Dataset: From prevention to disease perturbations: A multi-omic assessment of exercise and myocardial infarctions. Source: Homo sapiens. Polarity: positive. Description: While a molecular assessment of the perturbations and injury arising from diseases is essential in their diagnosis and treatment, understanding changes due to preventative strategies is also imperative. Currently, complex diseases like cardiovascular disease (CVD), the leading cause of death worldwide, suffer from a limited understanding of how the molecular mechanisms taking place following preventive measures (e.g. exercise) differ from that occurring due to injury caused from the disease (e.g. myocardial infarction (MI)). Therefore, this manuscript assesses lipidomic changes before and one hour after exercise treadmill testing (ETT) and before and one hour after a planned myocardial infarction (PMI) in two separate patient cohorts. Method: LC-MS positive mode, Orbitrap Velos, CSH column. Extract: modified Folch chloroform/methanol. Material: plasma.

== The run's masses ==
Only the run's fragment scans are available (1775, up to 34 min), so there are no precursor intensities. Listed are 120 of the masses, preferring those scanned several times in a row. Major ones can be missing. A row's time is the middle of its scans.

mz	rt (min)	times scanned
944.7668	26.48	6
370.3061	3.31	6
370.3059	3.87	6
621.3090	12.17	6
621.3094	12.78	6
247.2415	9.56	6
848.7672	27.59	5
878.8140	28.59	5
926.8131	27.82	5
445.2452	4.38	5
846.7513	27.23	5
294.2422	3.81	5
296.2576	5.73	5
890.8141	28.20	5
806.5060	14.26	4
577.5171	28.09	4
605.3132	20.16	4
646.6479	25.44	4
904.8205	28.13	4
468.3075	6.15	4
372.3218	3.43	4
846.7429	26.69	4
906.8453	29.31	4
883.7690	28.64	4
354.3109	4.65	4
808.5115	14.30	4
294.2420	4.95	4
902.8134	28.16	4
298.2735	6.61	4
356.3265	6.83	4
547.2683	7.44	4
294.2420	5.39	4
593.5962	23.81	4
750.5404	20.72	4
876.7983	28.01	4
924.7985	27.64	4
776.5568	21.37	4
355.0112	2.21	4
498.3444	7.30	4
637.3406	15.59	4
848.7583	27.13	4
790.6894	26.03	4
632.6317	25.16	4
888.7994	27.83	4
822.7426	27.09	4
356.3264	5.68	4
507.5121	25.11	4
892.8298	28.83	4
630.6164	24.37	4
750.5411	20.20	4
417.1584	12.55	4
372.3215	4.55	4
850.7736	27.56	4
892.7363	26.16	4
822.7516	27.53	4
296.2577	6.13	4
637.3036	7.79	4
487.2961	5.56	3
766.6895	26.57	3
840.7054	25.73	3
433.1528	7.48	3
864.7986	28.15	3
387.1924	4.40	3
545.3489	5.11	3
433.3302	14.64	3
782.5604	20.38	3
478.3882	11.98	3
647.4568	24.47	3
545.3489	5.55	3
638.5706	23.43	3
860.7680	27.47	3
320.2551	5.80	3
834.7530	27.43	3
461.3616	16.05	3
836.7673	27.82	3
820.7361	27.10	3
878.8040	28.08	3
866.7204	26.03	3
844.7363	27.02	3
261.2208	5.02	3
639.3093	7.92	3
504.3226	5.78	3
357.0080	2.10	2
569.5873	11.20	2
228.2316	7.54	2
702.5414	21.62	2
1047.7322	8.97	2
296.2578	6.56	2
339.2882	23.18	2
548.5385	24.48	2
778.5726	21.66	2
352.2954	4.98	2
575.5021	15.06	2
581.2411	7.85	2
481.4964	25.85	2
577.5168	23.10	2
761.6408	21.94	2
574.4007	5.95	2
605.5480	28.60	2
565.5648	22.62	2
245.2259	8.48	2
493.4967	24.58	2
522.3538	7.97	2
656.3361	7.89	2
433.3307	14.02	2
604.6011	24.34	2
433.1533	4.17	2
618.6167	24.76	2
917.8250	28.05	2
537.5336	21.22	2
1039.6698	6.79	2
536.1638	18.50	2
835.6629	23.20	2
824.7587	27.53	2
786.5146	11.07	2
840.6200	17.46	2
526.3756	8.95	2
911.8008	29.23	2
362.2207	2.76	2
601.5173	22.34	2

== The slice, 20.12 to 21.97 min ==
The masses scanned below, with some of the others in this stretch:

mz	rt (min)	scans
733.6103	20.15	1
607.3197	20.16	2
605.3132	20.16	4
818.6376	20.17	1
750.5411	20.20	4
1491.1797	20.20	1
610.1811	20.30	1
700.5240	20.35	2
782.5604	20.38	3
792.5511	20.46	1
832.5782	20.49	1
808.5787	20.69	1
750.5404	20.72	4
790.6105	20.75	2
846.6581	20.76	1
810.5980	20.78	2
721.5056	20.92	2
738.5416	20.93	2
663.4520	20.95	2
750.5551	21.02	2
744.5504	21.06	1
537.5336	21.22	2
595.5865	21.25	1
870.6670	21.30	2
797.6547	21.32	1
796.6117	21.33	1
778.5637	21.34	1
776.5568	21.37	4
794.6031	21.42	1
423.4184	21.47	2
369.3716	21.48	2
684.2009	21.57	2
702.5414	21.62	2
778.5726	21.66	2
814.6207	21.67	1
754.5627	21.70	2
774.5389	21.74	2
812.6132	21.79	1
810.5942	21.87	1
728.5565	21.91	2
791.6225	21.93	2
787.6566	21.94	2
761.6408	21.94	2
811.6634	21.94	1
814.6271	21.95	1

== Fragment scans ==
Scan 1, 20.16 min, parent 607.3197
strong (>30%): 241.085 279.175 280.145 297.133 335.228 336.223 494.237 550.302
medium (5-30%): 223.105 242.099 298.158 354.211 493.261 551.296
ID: Ion formula probably C33H51O6P2+. What was isolated is the M+2 isotope of that ion.

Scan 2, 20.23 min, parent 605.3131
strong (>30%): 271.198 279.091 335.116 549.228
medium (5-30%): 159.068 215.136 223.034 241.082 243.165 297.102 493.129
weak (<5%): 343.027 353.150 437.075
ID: [M+H]+ of C33H50O6P2, probably Bis (2,4-di-tert-butylphenyl) pentaerythritol diphosphite, CC(C)(C)c1ccc(OP2OCC3(CO2)COP(Oc2ccc(C(C)(C)C)cc2C(C)(C)C)OC3)c(C(C)(C)C)c1. Confidence 0.73. Likely class: Benzene and substituted derivatives. This scan alone may not settle the call.
Structure candidates for C33H50O6P2 [M+H]+, most likely first:
  0.73 Bis (2,4-di-tert-butylphenyl) pentaerythritol diphosphite, CC(C)(C)c1ccc(OP2OCC3(CO2)COP(Oc2ccc(C(C)(C)C)cc2C(C)(C)C)OC3)c(C(C)(C)C)c1
  0.27 something else
Peak formulas, by exact mass:
  335.116 C14H25O5P2+
  297.102 C11H23O5P2+
  279.091 C11H21O4P2+

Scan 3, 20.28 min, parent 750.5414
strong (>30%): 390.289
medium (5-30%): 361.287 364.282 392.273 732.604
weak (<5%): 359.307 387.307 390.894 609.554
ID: Ion formula probably C43H77NO7P+. Confidence 0.74.
Peak formulas, by exact mass:
  361.287 C20H42O3P+

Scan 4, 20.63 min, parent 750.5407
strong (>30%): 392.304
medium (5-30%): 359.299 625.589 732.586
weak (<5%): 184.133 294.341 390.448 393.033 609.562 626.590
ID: Composition C43H77NO7P+; not identified further. Confidence 0.91. Likely class: Glycerophospholipids. This scan alone may not settle the call.
Peak formulas, by exact mass:
  184.133 C10H18NO2+

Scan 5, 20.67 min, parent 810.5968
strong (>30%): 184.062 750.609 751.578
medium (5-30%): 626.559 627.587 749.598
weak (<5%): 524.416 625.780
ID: Ion formula probably C46H85NO8P+. This scan alone may not settle the call.

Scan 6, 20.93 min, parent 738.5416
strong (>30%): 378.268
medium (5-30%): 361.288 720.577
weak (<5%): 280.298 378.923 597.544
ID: Composition C42H77NO7P+; not identified further. Confidence 0.97. Likely class: Glycerophospholipids. This scan alone may not settle the call.
Peak formulas, by exact mass:
  361.288 C27H37+

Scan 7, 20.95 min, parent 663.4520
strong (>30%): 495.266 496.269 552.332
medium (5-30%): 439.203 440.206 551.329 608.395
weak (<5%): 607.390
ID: [M+H]+ of C42H63O4P, probably Tris(2,4-di-tert-butylphenyl)phosphate, CC(C)(C)c1ccc(OP(=O)(Oc2ccc(C(C)(C)C)cc2C(C)(C)C)Oc2ccc(C(C)(C)C)cc2C(C)(C)C)c(C(C)(C)C)c1.

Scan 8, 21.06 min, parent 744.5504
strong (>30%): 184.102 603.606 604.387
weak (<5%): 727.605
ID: Ion formula probably C41H79NO8P+. This scan alone may not settle the call. Much of the strong signal is not assigned to this ion.

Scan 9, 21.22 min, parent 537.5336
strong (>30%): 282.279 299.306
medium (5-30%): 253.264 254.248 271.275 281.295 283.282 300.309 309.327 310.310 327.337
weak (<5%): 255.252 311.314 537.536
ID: [M+H]+ of C34H68N2O2; a weak lead is N-[2-(hexadecanoylamino)ethyl]hexadecanamide, CCCCCCCCCCCCCCCC(=O)NCCNC(=O)CCCCCCCCCCCCCCC or something close to it. Confidence 0.56. Likely class: Fatty Acyls.
Peak formulas, by exact mass:
  537.536 C34H69N2O2+ (precursor)
  327.337 C20H43N2O+
  310.310 C20H40NO+
  309.327 C20H41N2+
  299.306 C18H39N2O+
  282.279 C18H36NO+
  281.295 C18H37N2+
  271.275 C16H35N2O+
  254.248 C16H32NO+
  253.264 C16H33N2+

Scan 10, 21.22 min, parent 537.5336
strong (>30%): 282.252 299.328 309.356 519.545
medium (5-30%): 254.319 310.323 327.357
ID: Composition C34H69N2O2+; not identified further. This scan alone may not settle the call. Much of the strong signal is not assigned to this ion.

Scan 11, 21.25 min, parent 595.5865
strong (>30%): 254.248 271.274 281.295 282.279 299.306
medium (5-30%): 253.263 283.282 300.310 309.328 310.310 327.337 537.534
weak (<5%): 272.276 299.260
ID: Ranked ion formulas (unconfirmed): C36H75N4O2+ 0.33. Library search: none.

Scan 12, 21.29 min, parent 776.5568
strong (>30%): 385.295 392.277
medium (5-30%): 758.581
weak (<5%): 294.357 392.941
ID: Ion formula probably C45H79NO7P+. This scan alone may not settle the call.

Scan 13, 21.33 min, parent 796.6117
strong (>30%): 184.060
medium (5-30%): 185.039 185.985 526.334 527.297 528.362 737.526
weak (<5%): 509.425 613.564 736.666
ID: A weak lead: PC O-38:5, C46H84NO7P, [M+H]+. What was isolated is the M+2 isotope of that ion. Confidence 0.53.

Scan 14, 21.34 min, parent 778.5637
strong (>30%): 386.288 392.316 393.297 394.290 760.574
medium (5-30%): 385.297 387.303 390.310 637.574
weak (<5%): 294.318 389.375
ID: Ion formula probably C45H79NO7P+. What was isolated is the M+2 isotope of that ion.

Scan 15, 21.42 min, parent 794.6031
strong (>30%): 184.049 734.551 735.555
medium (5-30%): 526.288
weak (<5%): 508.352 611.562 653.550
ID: Likely the lipid PC O-38:5 (C46H84NO7P, [M+H]+). This scan alone may not settle the call. Confidence 0.86.
Peak formulas, by exact mass:
  735.555 C43H78NO6P+•

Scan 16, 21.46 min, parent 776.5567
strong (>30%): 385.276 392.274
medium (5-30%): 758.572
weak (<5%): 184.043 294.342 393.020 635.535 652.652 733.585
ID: Ion formula probably C45H79NO7P+. This scan alone may not settle the call.

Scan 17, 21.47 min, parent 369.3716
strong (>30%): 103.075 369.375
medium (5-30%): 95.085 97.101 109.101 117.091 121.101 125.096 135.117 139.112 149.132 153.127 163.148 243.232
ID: Ion formula probably C24H49O2+. Confidence 0.89. Likely class: Fatty Acyls.
Peak formulas, by exact mass:
  369.375 C24H49O2+ (precursor)
  243.232 C15H31O2+
  163.148 C12H19+
  153.127 C10H17O+
  149.132 C11H17+
  139.112 C9H15O+
  135.117 C10H15+
  125.096 C8H13O+
  121.101 C9H13+
  117.091 C6H13O2+
  109.101 C8H13+
  103.075 C5H11O2+
  97.101 C7H13+
  95.085 C7H11+

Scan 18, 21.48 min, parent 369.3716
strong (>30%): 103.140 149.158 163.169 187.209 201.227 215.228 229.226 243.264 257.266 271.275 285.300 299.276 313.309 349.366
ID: Ion formula probably C24H49O2+. Much of the strong signal is not assigned to this ion.

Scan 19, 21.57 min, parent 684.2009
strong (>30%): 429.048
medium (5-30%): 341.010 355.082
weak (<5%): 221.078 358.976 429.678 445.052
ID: Reads as siloxane background ion. This scan alone may not settle the call. Confidence 0.93.

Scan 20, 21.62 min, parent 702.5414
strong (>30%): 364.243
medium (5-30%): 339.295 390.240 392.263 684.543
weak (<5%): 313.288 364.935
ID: Ion formula probably C39H77NO7P+.

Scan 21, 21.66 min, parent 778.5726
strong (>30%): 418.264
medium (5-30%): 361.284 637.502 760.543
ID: Likely the lipid PE 40:4 (C45H82NO8P, [M+H-H2O]+). Confidence 0.75.

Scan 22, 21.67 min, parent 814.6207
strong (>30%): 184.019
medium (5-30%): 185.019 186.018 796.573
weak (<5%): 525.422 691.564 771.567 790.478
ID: Ion formula probably C46H87NO8P+. What was isolated is the M+2 isotope of that ion.

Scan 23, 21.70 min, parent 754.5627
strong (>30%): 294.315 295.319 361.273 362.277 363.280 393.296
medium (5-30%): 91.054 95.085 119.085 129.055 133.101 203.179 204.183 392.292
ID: Low-mass fragments fit 133.101 C10H13+, 129.055 C6H9O3+, 119.085 C9H11+, 95.085 C7H11+, 91.054 C7H7+. Often a marker: 91.054 (benzyl or tropylium); isomers are possible. No formula scored well. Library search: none.

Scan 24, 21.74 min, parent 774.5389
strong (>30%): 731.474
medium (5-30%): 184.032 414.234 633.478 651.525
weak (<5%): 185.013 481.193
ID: Ion formula probably C43H78NNaO7P+. This scan alone may not settle the call. Much of the strong signal is not assigned to this ion.

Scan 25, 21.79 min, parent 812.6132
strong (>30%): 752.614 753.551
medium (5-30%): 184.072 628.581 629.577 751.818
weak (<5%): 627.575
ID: Composition C46H87NO8P+; not identified further. This scan alone may not settle the call.

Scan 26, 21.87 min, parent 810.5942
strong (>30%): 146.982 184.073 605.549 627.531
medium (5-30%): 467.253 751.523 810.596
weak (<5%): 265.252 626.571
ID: Composition C44H86NNaO8P+; not identified further. This scan alone may not settle the call. Confidence 0.92.
Peak formulas, by exact mass:
  810.596 C44H86NNaO8P+ (precursor)
  751.523 C41H77NaO8P+ loss of C3H9N
  627.531 C39H72NaO4+
  467.253 C23H41NaO6P+
  146.982 C2H5NaO4P+

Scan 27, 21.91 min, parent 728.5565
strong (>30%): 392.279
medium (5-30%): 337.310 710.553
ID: Ion formula probably C41H79NO7P+. Confidence 0.73. Likely class: Glycerophospholipids.
Peak formulas, by exact mass:
  392.279 C23H38NO4+
  337.310 C22H41O2+

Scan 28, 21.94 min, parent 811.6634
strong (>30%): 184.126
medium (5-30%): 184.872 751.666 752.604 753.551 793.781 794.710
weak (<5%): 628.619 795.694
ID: C47H92N2O6P+; most likely C47H91N2O6P as [M+H]+. No structure assigned. This scan alone may not settle the call. Confidence 0.74.

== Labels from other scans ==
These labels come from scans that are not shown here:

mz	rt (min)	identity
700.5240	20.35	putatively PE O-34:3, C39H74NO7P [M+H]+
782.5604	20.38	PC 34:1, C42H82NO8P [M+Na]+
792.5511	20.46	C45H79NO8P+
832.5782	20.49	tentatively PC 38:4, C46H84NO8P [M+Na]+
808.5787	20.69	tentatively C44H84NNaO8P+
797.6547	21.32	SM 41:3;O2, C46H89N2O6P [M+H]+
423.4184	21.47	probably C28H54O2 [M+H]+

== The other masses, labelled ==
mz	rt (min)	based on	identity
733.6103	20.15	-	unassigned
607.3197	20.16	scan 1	perhaps an isotope peak of C33H51O6P2+
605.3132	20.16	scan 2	likely Bis (2,4-di-tert-butylphenyl) pentaerythritol diphosphite, C33H50O6P2 [M+H]+, usually a lab contaminant
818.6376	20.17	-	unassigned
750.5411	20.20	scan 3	tentatively C43H77NO7P+
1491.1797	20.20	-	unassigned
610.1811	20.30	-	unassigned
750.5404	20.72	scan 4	probably C43H77NO7P+
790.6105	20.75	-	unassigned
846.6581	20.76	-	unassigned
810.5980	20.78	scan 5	tentatively C46H85NO8P+
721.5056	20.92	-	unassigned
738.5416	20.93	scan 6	probably C42H77NO7P+
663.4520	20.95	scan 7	likely Tris(2,4-di-tert-butylphenyl)phosphate, C42H63O4P [M+H]+, usually a lab contaminant
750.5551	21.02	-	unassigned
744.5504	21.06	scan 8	tentatively C41H79NO8P+ (the spectrum may be mixed)
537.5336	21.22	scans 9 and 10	tentatively N-[2-(hexadecanoylamino)ethyl]hexadecanamide or an isomer, C34H68N2O2 [M+H]+, usually a lab contaminant
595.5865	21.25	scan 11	unassigned
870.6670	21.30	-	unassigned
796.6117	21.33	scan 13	perhaps an isotope peak of C46H85NO7P+
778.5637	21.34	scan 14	perhaps an isotope peak of C45H79NO7P+
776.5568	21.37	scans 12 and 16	tentatively C45H79NO7P+
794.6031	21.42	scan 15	likely PC O-38:5, C46H84NO7P [M+H]+
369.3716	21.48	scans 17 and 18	tentatively C24H49O2+
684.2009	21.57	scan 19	probably a siloxane background ion
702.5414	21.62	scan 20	tentatively C39H77NO7P+
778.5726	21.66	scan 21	likely PE 40:4, C45H82NO8P [M+H-H2O]+
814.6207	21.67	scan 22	perhaps an isotope peak of C46H87NO8P+
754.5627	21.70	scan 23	unassigned
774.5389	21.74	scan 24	tentatively C43H78NNaO7P+ (the spectrum may be mixed)
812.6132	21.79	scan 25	probably C46H87NO8P+
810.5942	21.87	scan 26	probably C44H86NNaO8P+
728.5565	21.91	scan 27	tentatively C41H79NO7P+
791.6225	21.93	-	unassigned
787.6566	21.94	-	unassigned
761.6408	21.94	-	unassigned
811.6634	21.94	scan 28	probably C47H91N2O6P [M+H]+
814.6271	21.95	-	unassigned